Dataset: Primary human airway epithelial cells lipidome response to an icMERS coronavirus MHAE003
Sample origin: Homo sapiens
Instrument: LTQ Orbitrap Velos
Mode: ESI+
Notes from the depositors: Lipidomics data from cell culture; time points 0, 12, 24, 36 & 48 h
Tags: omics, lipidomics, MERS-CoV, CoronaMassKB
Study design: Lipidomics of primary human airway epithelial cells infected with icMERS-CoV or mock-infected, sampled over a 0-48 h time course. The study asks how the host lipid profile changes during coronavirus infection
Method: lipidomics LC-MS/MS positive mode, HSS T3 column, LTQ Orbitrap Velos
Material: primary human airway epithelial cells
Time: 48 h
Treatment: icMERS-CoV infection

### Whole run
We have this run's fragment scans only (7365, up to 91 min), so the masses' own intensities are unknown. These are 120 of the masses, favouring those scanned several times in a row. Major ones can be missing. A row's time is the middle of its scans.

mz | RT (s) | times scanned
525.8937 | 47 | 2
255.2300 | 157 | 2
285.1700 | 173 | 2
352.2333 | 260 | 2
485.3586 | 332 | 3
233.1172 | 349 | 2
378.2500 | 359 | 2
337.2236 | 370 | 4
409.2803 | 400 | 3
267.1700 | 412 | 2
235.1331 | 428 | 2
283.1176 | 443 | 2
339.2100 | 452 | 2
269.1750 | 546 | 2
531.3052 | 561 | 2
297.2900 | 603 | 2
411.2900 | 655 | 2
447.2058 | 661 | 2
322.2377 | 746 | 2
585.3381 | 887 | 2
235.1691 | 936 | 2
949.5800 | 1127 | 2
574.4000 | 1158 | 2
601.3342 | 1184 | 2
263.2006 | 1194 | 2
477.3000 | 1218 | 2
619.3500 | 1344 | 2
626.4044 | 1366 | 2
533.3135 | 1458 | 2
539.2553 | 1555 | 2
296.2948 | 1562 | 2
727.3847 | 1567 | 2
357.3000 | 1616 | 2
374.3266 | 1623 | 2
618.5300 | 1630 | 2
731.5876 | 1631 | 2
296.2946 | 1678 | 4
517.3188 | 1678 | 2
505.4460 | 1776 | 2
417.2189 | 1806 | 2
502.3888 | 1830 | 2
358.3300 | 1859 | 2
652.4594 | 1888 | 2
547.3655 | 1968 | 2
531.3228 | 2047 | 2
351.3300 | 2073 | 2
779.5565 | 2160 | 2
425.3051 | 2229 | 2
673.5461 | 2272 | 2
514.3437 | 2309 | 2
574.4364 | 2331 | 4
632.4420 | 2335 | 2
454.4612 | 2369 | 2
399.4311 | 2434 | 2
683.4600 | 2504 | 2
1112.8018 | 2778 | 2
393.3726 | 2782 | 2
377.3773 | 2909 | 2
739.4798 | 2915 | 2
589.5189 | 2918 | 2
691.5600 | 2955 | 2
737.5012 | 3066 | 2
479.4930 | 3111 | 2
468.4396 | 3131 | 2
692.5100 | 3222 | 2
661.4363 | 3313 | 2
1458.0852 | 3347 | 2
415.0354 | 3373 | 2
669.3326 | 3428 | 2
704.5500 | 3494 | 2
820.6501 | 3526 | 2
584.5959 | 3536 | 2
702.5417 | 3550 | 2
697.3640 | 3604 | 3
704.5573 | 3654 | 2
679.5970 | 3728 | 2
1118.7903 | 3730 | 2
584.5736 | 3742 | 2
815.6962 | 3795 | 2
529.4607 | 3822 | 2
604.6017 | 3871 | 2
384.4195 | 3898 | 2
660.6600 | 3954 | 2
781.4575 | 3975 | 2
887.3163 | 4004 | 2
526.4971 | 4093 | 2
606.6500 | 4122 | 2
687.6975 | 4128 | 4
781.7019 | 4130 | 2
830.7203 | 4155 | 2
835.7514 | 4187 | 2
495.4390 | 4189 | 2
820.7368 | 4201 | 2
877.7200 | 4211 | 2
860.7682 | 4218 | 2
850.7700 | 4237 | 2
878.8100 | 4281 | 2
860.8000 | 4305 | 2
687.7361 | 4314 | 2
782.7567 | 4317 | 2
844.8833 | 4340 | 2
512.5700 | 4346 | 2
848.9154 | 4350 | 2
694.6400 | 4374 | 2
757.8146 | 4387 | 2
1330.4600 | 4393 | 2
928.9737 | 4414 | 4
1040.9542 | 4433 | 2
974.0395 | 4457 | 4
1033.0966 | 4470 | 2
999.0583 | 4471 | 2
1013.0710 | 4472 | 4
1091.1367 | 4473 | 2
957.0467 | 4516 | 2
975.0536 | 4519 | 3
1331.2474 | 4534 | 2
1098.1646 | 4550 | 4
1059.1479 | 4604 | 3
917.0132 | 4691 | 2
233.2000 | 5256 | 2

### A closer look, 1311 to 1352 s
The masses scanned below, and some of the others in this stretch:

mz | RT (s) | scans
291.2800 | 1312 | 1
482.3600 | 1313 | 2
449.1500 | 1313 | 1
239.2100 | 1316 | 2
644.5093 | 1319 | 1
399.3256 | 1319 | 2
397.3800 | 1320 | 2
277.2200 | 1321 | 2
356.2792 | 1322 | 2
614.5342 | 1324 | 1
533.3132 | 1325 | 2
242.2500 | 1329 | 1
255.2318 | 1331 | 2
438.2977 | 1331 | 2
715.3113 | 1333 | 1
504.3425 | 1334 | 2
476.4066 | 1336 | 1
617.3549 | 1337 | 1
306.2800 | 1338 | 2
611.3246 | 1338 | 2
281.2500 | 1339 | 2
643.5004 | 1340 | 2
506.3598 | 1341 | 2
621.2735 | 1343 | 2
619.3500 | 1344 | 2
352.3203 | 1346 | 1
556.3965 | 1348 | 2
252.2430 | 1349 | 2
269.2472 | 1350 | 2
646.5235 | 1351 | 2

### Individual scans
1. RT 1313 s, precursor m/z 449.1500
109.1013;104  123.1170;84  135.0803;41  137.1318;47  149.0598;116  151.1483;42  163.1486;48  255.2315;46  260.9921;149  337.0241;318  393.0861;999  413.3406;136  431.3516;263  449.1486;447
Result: Ion formula probably C19H31O8P2+. A better scan would help confirm this. Confidence 0.63.
Ranked candidates for C19H30O8P2 [M+H]+:
CC(C)(C)c1ccc(OP2(=O)OCC3(COP(=O)(O)OC3)CO2)c(C(C)(C)C)c1, p=28%
not listed, p=72%
Fragment ions:
m/z 449.1486 C19H31O8P2+ precursor
m/z 393.0861 C15H23O8P2+ (loss of C4H8)
m/z 337.0241 C11H15O8P2+
m/z 260.9921 C5H11O8P2+
m/z 255.2315 C16H31O2+
m/z 163.1486 C12H19+
m/z 151.1483 C11H19+
m/z 149.0598 C9H9O2+
m/z 137.1318 C10H17+
m/z 135.0803 C9H11O+
m/z 123.1170 C9H15+
m/z 109.1013 C8H13+

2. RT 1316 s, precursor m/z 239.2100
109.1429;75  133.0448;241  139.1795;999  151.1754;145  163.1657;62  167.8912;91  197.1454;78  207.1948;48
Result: The ion is C14H27N2O+. A better scan would help confirm this.

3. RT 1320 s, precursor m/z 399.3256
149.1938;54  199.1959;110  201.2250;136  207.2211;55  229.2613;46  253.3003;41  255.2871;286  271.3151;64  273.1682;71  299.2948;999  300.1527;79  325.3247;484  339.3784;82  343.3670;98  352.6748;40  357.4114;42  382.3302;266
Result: The ion is C27H43O2+. A better scan would help confirm this.

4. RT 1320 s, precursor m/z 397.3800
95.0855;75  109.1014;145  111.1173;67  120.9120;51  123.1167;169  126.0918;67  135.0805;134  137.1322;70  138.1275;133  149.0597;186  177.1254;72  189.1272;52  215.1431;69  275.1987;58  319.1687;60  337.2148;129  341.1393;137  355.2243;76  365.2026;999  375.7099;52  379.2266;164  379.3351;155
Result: Low-mass fragments fit 138.1275 C9H16N+, 137.1322 C10H17+, 123.1167 C9H15+, 111.1173 C8H15+, 109.1014 C8H13+, 95.0855 C7H11+.

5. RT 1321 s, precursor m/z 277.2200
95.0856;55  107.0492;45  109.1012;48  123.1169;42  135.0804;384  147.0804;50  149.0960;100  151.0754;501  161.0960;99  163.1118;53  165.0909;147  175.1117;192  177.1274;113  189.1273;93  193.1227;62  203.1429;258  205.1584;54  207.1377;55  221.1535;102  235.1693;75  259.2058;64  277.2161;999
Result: Unassigned.

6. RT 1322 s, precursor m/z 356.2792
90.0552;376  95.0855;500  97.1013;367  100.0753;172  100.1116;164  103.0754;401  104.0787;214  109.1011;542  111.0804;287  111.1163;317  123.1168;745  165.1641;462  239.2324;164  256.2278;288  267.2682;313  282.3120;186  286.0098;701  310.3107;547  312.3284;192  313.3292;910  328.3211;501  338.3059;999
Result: Ion formula probably C20H38NO4+. A better scan would help confirm this.

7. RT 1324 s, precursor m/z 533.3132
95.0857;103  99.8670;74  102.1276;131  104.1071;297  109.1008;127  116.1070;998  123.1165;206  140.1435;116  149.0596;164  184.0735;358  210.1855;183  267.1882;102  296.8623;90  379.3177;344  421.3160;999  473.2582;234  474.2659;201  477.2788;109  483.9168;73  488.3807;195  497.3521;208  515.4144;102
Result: Low-mass fragments fit 140.1435 C9H18N+, 123.1165 C9H15+, 109.1008 C8H13+, 104.1071 C5H14NO+, 102.1276 C6H16N+, 95.0857 C7H11+.

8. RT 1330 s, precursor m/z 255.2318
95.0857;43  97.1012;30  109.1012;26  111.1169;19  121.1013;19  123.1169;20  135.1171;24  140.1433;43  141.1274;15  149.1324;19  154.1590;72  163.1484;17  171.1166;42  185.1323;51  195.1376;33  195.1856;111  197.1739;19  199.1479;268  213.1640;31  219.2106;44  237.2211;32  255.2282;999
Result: Precursor loses H2O to 237.2211, 2 H2O to 219.2106. Low-mass fragments fit 123.1169 C9H15+, 111.1169 C8H15+, 109.1012 C8H13+, 97.1012 C7H13+, 95.0857 C7H11+.

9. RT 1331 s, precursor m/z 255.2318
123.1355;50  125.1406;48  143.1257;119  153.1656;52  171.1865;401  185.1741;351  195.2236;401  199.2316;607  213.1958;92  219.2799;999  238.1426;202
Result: Ion formula probably C16H31O2+. A better scan would help confirm this. Much of the strong signal is not assigned to this ion.

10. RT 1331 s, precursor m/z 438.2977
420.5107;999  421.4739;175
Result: The ion is C21H45NO6P+. A better scan would help confirm this. Much of the strong signal is not assigned to this ion.

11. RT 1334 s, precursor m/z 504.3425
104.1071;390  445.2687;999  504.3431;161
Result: C24H52NNaO6P+; most likely C24H52NO6P as [M+Na]+. No structure assigned. Confidence 0.99.
Fragment ions:
m/z 504.3431 C24H52NNaO6P+ precursor
m/z 445.2687 C21H43NaO6P+ (loss of C3H9N)
m/z 104.1071 C5H14NO+

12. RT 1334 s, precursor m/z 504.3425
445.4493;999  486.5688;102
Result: The ion is C24H52NNaO6P+. A better scan would help confirm this. Much of the strong signal is not assigned to this ion.

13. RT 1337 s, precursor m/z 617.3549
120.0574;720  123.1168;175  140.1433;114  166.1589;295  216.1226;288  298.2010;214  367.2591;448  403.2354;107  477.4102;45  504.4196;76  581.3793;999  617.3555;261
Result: Precursor loses HCl to 581.3793. Low-mass fragments fit 166.1589 C11H20N+, 140.1433 C9H18N+, 123.1168 C9H15+.

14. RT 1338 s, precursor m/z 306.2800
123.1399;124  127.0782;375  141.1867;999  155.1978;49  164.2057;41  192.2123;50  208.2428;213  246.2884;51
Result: The ion is C20H36NO+. A better scan would help confirm this. Much of the strong signal is not assigned to this ion.

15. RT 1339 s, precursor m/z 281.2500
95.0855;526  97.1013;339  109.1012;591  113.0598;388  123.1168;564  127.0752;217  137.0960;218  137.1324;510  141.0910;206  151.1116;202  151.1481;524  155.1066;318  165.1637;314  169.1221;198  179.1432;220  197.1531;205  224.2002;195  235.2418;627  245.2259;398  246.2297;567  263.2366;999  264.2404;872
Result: Unassigned.

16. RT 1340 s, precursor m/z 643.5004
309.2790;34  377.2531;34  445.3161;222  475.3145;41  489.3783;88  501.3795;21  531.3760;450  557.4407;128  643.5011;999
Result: Likely inorganic or metal-containing ion. A better scan would help confirm this. Confidence 0.78.

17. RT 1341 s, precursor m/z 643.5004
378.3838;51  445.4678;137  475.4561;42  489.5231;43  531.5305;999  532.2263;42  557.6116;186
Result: Likely inorganic or metal-containing ion. A better scan would help confirm this. Confidence 0.77.

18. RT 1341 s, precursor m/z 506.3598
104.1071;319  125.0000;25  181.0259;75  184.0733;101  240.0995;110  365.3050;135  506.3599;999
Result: C26H53NO6P+; most likely C26H52NO6P as [M+H]+. No structure assigned. Confidence 0.98.
Fragment ions:
m/z 506.3599 C26H53NO6P+ precursor
m/z 365.3050 C23H41O3+
m/z 240.0995 C8H19NO5P+
m/z 184.0733 C5H15NO4P+
m/z 181.0259 C5H10O5P+
m/z 125.0000 C2H6O4P+
m/z 104.1071 C5H14NO+

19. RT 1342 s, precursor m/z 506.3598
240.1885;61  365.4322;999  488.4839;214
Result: Ion formula probably C26H53NO6P+. A better scan would help confirm this. Much of the strong signal is not assigned to this ion.

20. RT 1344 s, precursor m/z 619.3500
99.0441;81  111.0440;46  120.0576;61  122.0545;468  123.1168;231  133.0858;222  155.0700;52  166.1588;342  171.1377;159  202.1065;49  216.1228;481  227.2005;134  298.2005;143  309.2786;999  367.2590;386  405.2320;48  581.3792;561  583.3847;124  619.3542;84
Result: Low-mass fragments fit 166.1588 C11H20N+, 123.1168 C9H15+.

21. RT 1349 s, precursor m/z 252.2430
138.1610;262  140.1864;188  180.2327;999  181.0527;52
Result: The ion is C15H30N3+. A better scan would help confirm this. Much of the strong signal is not assigned to this ion.

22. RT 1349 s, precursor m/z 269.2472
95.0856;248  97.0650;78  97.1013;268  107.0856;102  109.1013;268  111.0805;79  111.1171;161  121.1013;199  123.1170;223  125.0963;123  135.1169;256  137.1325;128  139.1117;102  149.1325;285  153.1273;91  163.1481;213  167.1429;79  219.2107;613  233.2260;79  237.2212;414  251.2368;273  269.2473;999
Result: A weak lead: FA 16:1 methyl ester, C17H32O2, [M+H]+. Confidence 0.54.
Fragment ions:
m/z 269.2473 C17H33O2+ precursor
m/z 251.2368 C17H31O+ (loss of H2O)
m/z 237.2212 C16H29O+ (loss of CH4O)
m/z 233.2260 C17H29+ (loss of 2 H2O)
m/z 219.2107 C16H27+
m/z 167.1429 C11H19O+
m/z 153.1273 C10H17O+
m/z 139.1117 C9H15O+
m/z 137.1325 C10H17+
m/z 135.1169 C10H15+
m/z 125.0963 C8H13O+
m/z 123.1170 C9H15+
m/z 121.1013 C9H13+
m/z 111.1171 C8H15+
m/z 111.0805 C7H11O+
m/z 109.1013 C8H13+
m/z 107.0856 C8H11+
m/z 97.1013 C7H13+
m/z 97.0650 C6H9O+
m/z 95.0856 C7H11+

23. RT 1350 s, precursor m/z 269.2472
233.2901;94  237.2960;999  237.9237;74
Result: Ion formula probably C17H33O2+. Much of the strong signal is not assigned to this ion.

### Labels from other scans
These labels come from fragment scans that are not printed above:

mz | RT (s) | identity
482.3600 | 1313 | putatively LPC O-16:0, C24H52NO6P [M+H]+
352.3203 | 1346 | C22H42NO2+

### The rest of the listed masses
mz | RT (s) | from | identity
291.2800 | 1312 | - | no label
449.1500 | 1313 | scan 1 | tentatively C19H31O8P2+
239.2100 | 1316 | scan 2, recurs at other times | probably C14H27N2O+ (perhaps background, or a peak's tail)
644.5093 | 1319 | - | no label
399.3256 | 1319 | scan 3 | probably C27H43O2+
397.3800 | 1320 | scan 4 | no label
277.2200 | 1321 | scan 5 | no label
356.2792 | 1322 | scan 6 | tentatively C20H38NO4+
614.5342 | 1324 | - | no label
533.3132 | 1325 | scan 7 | no label
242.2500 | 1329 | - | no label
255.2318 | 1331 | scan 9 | tentatively C16H31O2+ (the spectrum may be mixed)
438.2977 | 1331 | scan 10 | probably C21H45NO6P+ (the spectrum may be mixed)
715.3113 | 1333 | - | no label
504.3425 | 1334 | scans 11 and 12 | probably C24H52NO6P [M+Na]+
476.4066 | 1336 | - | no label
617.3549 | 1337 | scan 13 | no label
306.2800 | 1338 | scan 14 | probably C20H36NO+ (the spectrum may be mixed)
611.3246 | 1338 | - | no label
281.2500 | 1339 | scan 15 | no label
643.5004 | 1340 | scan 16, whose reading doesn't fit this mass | no label
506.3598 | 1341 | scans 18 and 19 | probably C26H52NO6P [M+H]+
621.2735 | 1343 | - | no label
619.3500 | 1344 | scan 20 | no label
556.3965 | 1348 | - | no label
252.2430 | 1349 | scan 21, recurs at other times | probably C15H30N3+ (the spectrum may be mixed) (perhaps background, or a peak's tail)
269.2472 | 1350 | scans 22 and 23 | tentatively FA 16:1 methyl ester, C17H32O2 [M+H]+
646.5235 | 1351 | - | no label